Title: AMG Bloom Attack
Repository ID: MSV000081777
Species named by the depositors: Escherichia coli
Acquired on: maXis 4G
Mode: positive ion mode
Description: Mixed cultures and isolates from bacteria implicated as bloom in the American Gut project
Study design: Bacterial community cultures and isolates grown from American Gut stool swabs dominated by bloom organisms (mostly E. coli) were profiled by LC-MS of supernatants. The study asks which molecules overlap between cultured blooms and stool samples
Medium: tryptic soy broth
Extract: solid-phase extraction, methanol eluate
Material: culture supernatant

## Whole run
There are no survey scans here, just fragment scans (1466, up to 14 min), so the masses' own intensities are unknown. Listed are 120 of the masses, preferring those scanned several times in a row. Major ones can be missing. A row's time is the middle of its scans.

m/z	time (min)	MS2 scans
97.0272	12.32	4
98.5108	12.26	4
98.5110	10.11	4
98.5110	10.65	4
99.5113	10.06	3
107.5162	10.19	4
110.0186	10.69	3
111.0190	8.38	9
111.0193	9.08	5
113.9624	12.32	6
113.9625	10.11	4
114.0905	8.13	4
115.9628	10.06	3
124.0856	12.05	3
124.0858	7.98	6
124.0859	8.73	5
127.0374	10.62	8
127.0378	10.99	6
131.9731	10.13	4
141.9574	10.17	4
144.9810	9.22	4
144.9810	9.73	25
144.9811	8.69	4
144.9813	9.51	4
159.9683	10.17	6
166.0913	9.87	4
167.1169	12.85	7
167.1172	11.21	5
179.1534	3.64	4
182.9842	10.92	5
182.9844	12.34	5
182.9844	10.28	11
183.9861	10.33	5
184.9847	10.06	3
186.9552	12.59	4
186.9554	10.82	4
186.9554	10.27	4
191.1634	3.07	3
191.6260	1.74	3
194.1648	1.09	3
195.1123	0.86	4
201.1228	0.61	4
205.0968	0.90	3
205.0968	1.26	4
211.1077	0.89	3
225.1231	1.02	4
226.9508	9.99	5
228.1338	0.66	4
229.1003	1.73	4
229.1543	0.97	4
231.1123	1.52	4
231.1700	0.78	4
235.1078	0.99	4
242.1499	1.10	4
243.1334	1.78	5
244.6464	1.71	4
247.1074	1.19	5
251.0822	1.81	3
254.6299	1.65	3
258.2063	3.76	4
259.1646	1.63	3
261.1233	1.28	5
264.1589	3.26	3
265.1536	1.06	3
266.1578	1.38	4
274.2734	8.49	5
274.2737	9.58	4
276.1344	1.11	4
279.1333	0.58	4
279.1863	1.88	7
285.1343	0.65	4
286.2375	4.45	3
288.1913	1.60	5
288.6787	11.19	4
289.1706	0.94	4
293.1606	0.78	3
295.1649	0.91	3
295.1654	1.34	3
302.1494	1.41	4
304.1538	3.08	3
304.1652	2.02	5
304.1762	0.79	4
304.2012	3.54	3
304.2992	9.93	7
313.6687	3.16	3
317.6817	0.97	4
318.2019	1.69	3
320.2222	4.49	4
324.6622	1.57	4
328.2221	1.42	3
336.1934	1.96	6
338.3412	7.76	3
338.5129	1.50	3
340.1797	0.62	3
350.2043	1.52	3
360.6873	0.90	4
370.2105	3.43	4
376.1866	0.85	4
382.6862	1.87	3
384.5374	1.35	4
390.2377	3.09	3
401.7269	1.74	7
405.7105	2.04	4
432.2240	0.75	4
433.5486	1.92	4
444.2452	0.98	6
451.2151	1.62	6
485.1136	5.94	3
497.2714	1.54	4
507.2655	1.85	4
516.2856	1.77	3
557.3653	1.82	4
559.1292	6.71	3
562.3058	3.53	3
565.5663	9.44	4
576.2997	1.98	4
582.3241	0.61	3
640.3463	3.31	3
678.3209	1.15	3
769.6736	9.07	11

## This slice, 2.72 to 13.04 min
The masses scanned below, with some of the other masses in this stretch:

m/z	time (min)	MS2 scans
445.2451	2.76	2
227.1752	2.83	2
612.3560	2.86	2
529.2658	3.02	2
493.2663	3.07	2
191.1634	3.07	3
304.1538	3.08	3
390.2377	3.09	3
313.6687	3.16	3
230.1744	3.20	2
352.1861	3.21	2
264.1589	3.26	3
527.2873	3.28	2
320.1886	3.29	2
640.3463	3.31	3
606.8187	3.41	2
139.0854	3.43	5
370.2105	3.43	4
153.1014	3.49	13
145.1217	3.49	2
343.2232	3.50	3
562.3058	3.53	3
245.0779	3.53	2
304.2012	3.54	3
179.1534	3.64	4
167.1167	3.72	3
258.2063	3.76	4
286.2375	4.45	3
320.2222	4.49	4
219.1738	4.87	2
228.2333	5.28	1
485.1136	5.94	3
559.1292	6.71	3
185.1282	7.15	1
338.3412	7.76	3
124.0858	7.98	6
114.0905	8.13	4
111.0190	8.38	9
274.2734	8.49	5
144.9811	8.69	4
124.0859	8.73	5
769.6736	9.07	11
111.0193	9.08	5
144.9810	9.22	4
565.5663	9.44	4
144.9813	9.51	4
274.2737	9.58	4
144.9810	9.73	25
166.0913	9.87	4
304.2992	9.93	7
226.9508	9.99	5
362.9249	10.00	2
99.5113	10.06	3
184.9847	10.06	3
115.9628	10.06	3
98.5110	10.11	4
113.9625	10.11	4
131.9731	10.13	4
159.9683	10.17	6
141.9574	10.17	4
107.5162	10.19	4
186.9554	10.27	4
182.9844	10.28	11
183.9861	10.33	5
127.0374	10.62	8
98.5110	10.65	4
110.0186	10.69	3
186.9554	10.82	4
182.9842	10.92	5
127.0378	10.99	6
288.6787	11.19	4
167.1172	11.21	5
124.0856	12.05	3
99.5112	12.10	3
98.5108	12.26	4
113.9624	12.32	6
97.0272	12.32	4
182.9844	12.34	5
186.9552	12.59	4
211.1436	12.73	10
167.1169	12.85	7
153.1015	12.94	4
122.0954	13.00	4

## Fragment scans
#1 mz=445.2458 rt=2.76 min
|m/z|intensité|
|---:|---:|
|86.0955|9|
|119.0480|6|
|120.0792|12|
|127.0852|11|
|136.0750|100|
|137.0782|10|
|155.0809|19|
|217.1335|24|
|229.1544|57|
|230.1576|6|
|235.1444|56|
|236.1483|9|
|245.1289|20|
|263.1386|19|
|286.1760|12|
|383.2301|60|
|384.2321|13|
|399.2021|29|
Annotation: Mass differences fit C2H6O to 399.2021. Small ions: 136.0750 C8H10NO+, 120.0792 C8H10N+, 86.0955 C5H12N+. Possible markers: 136.0750 (tyrosine immonium). Formula: undetermined. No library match.

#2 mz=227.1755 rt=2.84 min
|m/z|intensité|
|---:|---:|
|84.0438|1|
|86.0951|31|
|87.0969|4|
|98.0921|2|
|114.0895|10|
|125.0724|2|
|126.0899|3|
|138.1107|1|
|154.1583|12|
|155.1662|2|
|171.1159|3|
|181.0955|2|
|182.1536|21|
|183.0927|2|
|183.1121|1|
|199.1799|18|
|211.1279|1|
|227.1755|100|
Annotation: Mass differences fit CO to 199.1799, CH3NO to 182.1536. Candidate ion formulas, none certain: C12H23N2O2+ 0.51. Under C12H23N2O2+: assigned product ions: 199.1799 C11H23N2O+, 183.1121 C9H15N2O2+, 182.1536 C11H20NO+, 154.1583 C10H20N+, 126.0899 C7H12NO+, 114.0895 C6H12NO+, 86.0951 C5H12N+, 84.0438 C4H6NO+. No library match.

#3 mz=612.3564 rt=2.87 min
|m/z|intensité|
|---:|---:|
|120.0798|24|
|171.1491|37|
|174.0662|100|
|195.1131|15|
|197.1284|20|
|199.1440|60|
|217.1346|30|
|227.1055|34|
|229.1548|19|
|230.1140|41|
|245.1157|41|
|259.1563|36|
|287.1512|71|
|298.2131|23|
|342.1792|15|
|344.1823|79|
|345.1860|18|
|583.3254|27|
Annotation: Small ions: 120.0798 C8H10N+. Possible markers: 120.0798 (phenylalanine immonium). Formula: undetermined. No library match.

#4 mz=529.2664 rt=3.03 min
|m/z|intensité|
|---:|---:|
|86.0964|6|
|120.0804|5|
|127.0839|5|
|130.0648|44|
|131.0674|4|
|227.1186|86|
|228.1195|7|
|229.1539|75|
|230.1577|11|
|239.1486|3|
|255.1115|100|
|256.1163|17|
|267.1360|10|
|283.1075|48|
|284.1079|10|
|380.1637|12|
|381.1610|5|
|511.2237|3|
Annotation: Small ions: 130.0648 C9H8N+, 120.0804 C8H10N+, 86.0964 C5H12N+. Possible markers: 130.0648 (indole methylene). Formula: undetermined. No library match.

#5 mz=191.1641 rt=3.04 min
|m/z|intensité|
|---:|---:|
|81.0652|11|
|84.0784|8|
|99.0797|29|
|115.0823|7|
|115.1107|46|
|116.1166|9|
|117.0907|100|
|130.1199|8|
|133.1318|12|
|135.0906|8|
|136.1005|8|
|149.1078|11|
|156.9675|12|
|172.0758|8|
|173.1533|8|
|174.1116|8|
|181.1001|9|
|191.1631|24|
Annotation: Ion C10H23O3+, likely [M+H]+ of C10H22O3; structure open. Estimated probability 0.77.
Peaks: m/z 99.0797 C6H11O+; m/z 115.1107 C7H15O+ (C3H8O2 lost); m/z 117.0907 C6H13O2+ (C4H10O lost); m/z 173.1533 C10H21O2+ (H2O lost); m/z 191.1631 C10H23O3+ precursor
Ranked candidates for C10H22O3 [M+H]+: 1-(1-butoxypropan-2-yloxy)propan-2-ol, CCCCOCC(C)OCC(C)O, p=0.09; 2,2-bis(ethoxymethyl)butan-1-ol, CCOCC(CC)(CO)COCC, p=0.03; 1,1-diethoxy-4-methylpentan-2-ol, CCOC(OCC)C(O)CC(C)C, p=0.03; other, p=0.85

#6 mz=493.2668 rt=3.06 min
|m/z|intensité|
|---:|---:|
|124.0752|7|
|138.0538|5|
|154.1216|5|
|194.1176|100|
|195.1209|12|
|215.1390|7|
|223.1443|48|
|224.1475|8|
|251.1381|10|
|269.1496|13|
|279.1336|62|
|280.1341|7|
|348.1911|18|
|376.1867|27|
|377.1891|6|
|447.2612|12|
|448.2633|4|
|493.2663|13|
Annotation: Ion C24H37N4O7+, likely [M+H]+ of C24H36N4O7; structure open.

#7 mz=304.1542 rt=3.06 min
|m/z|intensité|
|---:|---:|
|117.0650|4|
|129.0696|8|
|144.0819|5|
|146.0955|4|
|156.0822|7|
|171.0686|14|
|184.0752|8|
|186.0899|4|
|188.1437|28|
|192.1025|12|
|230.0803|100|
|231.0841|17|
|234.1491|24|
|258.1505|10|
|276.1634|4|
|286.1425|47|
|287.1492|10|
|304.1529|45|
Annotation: Ion formula probably C17H22NO4+. A better scan would help confirm this. Estimated probability 0.87.
Peaks: m/z 129.0696 C10H9+; m/z 184.0752 C12H10NO+; m/z 230.0803 C13H12NO3+ (C4H10O lost); m/z 286.1425 C17H20NO3+ (H2O lost); m/z 287.1492 C17H21NO3+•; m/z 304.1529 C17H22NO4+ precursor
Ranked candidates: Hydromorphinol, CN1CCC23c4c5ccc(O)c4OC2C(O)CCC3(O)C1C5 as [M+H]+, p=0.10; CCCCOC=c1cc2c(cc1CC)=C(O)C(C(=O)O)=CN2 as [M+H]+, p=0.05; CCc1cc2c(cc1=COCC(C)C)NC=C(C(=O)O)C=2O as [M+H]+, p=0.04; Balfourodinium, COC1=C2CC(C(C)(C)O)[O+]=C2N(C)c2c(OC)cccc21 as [M]+, p=0.03; other, p=0.78

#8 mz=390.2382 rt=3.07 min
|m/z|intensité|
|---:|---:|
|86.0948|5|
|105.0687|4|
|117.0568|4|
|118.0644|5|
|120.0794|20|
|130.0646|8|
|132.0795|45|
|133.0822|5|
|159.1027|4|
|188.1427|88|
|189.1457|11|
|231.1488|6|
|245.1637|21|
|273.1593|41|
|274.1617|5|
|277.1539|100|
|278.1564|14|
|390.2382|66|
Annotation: Ion formula probably C21H32N3O4+. Estimated probability 0.78.
Peaks: m/z 86.0948 C5H12N+; m/z 105.0687 C8H9+; m/z 118.0644 C8H8N+; m/z 120.0794 C8H10N+; m/z 130.0646 C9H8N+; m/z 132.0795 C9H10N+; m/z 188.1427 C13H18N+; m/z 231.1488 C14H19N2O+; m/z 245.1637 C15H21N2O+; m/z 273.1593 C16H21N2O2+; m/z 277.1539 C15H21N2O3+; m/z 390.2382 C21H32N3O4+ precursor

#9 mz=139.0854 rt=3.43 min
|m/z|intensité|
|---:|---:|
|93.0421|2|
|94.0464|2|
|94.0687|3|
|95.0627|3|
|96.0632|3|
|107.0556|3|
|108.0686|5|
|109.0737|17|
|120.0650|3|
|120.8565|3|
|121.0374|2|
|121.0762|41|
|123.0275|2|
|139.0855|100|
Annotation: Composition C7H11N2O+; not identified further. A better scan would help confirm this.

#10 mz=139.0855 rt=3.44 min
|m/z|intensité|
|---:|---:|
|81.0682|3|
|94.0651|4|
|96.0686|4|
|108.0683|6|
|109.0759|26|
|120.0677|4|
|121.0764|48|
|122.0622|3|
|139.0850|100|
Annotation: Composition C7H11N2O+; not identified further. A better scan would help confirm this.

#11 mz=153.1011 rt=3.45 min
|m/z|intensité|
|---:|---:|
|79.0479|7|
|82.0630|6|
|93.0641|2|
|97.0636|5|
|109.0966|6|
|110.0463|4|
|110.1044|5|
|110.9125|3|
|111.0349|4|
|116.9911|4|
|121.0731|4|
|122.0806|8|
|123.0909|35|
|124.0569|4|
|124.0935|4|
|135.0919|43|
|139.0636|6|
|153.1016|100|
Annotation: Composition C8H13N2O+; not identified further. A better scan would help confirm this.

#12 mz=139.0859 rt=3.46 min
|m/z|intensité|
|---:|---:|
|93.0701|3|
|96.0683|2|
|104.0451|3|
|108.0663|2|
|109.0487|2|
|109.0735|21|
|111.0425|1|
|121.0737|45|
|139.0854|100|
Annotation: Composition C7H11N2O+; not identified further. A better scan would help confirm this.

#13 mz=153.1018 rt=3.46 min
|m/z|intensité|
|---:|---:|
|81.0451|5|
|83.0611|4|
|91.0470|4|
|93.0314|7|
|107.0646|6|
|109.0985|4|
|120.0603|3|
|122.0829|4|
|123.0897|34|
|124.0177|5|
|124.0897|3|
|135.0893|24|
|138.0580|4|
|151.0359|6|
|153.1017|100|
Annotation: Ion formula probably C8H13N2O+.

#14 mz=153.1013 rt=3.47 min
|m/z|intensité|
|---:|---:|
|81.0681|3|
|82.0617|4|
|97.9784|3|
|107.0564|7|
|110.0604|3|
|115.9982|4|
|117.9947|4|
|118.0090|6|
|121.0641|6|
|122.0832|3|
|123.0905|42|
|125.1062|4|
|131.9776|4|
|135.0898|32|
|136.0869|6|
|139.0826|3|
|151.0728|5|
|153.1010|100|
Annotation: Ion C8H13N2O+, likely [M+H]+ of C8H12N2O; structure open. A better scan would help confirm this. Estimated probability 0.93.
Peaks: m/z 123.0905 C7H11N2+ (CH2O lost); m/z 125.1062 C7H13N2+ (CO lost); m/z 135.0898 C8H11N2+ (H2O lost); m/z 153.1010 C8H13N2O+ precursor
Ranked candidates for C8H12N2O [M+H]+: 2-(3,6-dimethylpyrazin-2-yl)ethanol, Cc1cnc(C)c(CCO)n1, p=0.18; Cc1cnc(CCO)c(C)n1 (in silico), p=0.05; 2-(5,6-dimethylpyrazin-2-yl)ethanol, Cc1ncc(CCO)nc1C, p=0.03; other, p=0.74

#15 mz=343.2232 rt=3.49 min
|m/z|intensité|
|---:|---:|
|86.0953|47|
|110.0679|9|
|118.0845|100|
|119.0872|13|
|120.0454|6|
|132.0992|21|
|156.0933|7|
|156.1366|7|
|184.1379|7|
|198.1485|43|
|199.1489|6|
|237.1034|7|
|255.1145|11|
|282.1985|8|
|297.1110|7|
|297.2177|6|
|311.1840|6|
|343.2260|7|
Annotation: Ion formula probably C17H31N2O5+. A better scan would help confirm this. Estimated probability 0.84.
Peaks: m/z 86.0953 C5H12N+; m/z 118.0845 C5H12NO2+; m/z 156.1366 C9H18NO+; m/z 198.1485 C11H20NO2+

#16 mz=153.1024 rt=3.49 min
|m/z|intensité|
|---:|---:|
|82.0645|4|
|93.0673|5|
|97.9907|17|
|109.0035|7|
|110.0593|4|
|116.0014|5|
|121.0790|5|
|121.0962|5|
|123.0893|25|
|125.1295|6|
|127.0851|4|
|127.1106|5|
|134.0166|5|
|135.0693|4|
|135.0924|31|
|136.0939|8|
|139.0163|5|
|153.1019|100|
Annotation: Ion formula probably C8H13N2O+. A better scan would help confirm this.

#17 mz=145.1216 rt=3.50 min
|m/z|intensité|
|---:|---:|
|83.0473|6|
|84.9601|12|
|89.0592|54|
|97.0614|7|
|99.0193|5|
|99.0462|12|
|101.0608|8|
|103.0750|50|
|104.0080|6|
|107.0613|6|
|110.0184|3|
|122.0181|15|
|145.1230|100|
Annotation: Mass differences fit C3H6 to 103.0750, C4H8 to 89.0592. Small ions: 103.0750 C5H11O2+, 89.0592 C4H9O2+. Possible markers: 89.0592 (polyethylene glycol unit). Candidate ion formulas, none certain: C8H17O2+ 0.23. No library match.

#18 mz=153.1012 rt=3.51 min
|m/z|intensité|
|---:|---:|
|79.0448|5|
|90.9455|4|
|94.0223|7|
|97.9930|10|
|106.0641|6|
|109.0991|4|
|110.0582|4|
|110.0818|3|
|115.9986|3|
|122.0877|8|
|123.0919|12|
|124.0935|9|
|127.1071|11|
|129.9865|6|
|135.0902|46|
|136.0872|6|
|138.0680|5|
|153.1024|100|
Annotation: Composition C8H13N2O+; not identified further. A better scan would help confirm this.

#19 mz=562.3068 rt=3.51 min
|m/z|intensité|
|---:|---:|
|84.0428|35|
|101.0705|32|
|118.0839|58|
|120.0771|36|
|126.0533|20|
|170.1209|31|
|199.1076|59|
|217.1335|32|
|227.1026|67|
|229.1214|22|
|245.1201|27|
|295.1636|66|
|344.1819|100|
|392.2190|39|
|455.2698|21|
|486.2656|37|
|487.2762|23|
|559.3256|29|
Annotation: Small ions: 101.0705 C4H9N2O+. Formula: undetermined. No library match.

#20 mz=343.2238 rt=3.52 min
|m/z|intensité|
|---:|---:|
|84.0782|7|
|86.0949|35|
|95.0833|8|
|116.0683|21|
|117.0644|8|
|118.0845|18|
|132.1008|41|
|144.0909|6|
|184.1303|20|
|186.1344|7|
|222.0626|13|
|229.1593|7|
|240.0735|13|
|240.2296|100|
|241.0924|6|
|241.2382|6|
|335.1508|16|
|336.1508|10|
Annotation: Ion formula probably C17H31N2O5+. A better scan would help confirm this. Estimated probability 0.83.
Peaks: m/z 86.0949 C5H12N+; m/z 117.0644 C4H9N2O2+; m/z 118.0845 C5H12NO2+; m/z 132.1008 C6H14NO2+; m/z 240.2296 C15H30NO+

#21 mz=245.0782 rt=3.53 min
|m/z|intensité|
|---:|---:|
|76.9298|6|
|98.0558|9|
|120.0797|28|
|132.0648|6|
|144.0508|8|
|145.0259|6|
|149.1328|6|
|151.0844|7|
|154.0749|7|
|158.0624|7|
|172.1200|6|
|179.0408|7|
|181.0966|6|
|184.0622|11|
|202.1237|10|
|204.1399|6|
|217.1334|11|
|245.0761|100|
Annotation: Formula: undetermined. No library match.

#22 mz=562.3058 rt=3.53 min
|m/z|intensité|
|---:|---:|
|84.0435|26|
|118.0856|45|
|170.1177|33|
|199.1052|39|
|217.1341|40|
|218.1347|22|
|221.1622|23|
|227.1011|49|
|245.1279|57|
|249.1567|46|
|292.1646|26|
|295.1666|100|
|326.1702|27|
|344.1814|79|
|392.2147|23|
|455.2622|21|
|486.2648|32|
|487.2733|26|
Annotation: Mass differences fit C2H5NO2 to 487.2733. Small ions: 118.0856 C5H12NO2+, 84.0435 C4H6NO+. Possible markers: 84.0435 (glutamate or glutamine fragment). Formula: undetermined. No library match.

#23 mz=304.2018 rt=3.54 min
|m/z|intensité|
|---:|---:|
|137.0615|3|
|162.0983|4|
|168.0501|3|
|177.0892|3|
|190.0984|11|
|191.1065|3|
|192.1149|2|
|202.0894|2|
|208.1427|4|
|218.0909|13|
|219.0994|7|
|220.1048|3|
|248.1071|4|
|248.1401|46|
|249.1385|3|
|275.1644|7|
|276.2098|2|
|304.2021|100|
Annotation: Candidate ion formulas, none certain: C15H31NO3P+ 0.18. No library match.

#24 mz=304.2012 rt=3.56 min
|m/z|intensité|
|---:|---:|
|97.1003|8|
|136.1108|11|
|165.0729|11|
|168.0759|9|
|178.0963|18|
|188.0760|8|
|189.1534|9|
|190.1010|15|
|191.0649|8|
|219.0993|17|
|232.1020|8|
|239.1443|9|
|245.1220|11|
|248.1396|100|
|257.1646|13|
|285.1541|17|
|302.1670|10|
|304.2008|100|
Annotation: Ion formula probably C17H26N3O2+. A better scan would help confirm this.

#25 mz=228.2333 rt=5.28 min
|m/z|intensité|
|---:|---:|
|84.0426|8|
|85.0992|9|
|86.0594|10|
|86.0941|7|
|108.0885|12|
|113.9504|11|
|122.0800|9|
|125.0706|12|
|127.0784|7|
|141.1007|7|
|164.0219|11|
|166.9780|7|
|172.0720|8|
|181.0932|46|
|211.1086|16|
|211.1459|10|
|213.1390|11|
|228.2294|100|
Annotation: Small ions: 86.0594 C4H8NO+. Formula: undetermined. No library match.

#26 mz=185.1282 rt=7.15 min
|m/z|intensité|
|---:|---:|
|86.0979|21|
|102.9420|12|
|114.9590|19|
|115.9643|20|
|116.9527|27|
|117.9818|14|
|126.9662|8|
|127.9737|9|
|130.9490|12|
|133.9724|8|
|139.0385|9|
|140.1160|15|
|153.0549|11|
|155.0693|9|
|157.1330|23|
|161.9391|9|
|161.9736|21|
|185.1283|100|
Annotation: Mass differences fit CO to 157.1330. Small ions: 157.1330 C8H17N2O+. Formula: undetermined. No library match.

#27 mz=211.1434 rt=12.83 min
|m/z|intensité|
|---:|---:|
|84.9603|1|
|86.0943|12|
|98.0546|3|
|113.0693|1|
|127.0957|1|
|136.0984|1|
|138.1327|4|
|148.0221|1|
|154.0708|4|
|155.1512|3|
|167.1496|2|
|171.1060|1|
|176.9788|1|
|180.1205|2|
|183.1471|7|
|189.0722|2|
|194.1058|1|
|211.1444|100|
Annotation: Mass differences fit CO to 183.1471. Small ions: 113.0693 C5H9N2O+. Formula: undetermined. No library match.

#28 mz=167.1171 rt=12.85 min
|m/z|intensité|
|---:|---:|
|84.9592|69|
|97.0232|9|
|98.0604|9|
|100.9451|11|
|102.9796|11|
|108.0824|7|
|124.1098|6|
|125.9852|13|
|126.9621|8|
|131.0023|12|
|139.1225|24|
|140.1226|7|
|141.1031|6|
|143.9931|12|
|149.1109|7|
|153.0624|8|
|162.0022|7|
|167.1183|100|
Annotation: Mass differences fit CO to 139.1225. Small ions: 139.1225 C8H15N2+. Formula: undetermined. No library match.

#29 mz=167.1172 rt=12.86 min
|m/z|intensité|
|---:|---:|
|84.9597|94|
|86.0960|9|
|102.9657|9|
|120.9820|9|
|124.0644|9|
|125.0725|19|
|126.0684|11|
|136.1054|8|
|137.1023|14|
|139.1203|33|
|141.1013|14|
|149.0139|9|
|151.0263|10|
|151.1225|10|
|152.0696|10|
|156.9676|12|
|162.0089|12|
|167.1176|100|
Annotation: Ion formula probably C9H15N2O+.

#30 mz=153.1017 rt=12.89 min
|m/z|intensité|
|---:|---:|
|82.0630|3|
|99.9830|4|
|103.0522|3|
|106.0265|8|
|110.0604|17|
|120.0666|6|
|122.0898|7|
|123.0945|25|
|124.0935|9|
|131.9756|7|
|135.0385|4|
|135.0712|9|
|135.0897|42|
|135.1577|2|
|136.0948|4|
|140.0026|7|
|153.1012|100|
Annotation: Composition C8H13N2O+; not identified further. A better scan would help confirm this.

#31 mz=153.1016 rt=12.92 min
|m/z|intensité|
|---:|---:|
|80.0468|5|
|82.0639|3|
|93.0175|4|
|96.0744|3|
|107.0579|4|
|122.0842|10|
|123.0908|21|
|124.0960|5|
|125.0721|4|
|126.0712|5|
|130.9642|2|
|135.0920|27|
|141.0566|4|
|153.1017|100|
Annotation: Composition C8H13N2O+; not identified further. A better scan would help confirm this.

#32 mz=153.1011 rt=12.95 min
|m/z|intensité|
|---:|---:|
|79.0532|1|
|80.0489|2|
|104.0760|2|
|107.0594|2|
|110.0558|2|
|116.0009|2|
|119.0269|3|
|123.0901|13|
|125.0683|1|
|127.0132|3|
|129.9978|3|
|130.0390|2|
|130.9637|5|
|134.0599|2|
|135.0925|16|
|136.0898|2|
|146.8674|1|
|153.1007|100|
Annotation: Composition C8H13N2O+; not identified further. A better scan would help confirm this.

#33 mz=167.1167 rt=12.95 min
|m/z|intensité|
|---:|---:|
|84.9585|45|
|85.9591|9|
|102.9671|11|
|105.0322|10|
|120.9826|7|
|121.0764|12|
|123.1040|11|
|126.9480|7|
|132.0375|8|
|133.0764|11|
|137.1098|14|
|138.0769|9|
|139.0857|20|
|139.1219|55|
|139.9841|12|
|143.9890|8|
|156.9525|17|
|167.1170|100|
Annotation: Ion formula probably C9H15N2O+. A better scan would help confirm this.

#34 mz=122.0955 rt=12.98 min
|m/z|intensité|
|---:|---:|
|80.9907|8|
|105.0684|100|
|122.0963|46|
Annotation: Composition C8H12N+; not identified further. A better scan would help confirm this. Estimated probability 0.94.
Peaks: m/z 105.0684 C8H9+ (NH3 lost); m/z 122.0963 C8H12N+ precursor

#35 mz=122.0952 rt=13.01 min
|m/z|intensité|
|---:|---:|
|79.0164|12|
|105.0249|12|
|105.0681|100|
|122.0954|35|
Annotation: Composition C8H12N+; not identified further. A better scan would help confirm this. Estimated probability 0.96.
Peaks: m/z 105.0681 C8H9+ (NH3 lost); m/z 122.0954 C8H12N+ precursor

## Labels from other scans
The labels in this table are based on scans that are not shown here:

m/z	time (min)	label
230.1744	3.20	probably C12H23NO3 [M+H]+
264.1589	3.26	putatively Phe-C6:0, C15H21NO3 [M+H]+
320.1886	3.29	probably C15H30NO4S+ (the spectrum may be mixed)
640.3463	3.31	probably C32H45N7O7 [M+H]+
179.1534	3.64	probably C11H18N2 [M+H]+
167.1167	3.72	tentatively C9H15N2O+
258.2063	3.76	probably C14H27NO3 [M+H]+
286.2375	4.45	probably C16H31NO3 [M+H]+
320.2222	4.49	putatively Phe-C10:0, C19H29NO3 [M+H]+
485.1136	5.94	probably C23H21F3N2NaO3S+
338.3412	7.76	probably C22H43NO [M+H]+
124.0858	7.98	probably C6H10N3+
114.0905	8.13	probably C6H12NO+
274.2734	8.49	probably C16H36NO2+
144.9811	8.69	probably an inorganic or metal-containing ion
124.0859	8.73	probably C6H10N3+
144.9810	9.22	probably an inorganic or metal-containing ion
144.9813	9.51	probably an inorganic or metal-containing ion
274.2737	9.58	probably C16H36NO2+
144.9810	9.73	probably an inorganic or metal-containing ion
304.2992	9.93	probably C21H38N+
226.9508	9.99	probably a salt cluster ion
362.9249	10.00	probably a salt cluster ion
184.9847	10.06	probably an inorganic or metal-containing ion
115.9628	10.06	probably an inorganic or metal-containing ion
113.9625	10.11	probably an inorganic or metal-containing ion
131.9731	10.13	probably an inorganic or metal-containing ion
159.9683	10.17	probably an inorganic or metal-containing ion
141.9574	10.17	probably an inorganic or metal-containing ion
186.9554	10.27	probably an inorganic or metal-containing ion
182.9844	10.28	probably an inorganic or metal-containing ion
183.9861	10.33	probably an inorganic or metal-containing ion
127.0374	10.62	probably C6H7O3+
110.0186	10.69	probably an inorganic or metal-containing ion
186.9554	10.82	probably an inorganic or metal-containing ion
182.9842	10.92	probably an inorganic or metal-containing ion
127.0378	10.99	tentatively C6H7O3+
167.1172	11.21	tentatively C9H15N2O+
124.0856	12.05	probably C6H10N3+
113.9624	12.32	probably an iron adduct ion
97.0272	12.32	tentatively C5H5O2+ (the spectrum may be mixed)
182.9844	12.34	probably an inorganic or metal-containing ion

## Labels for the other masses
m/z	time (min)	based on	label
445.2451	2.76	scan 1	unlabelled
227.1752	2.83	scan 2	unlabelled
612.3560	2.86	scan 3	unlabelled
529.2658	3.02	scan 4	unlabelled
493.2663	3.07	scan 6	probably C24H36N4O7 [M+H]+
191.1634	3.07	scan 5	probably C10H22O3 [M+H]+
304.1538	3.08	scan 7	tentatively C17H22NO4+
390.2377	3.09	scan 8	tentatively C21H32N3O4+
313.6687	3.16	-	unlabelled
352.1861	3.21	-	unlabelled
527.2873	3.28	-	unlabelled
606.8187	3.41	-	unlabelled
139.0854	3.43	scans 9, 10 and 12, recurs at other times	probably C7H11N2O+ (perhaps background, or a peak's tail)
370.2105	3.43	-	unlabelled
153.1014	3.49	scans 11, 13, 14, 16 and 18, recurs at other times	probably C8H12N2O [M+H]+ (perhaps background, or a peak's tail)
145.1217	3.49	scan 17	unlabelled
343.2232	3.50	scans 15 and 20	tentatively C17H31N2O5+
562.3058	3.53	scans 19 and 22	unlabelled
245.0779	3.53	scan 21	unlabelled
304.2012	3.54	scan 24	tentatively C17H26N3O2+
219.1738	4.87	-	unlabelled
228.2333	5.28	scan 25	unlabelled
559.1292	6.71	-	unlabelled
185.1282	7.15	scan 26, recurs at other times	unlabelled (perhaps background, or a peak's tail)
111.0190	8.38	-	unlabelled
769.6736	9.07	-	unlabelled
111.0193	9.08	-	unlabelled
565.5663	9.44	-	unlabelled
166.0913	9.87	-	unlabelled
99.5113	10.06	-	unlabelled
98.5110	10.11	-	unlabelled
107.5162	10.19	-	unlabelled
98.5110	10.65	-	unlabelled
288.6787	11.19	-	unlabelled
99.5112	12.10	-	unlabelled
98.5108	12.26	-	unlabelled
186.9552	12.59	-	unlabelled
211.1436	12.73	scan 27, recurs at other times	unlabelled (perhaps background, or a peak's tail)
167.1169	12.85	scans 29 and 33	tentatively C9H15N2O+
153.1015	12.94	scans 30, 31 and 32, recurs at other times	probably C8H13N2O+ (perhaps background, or a peak's tail)
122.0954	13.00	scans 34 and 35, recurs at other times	probably C8H12N+ (perhaps background, or a peak's tail)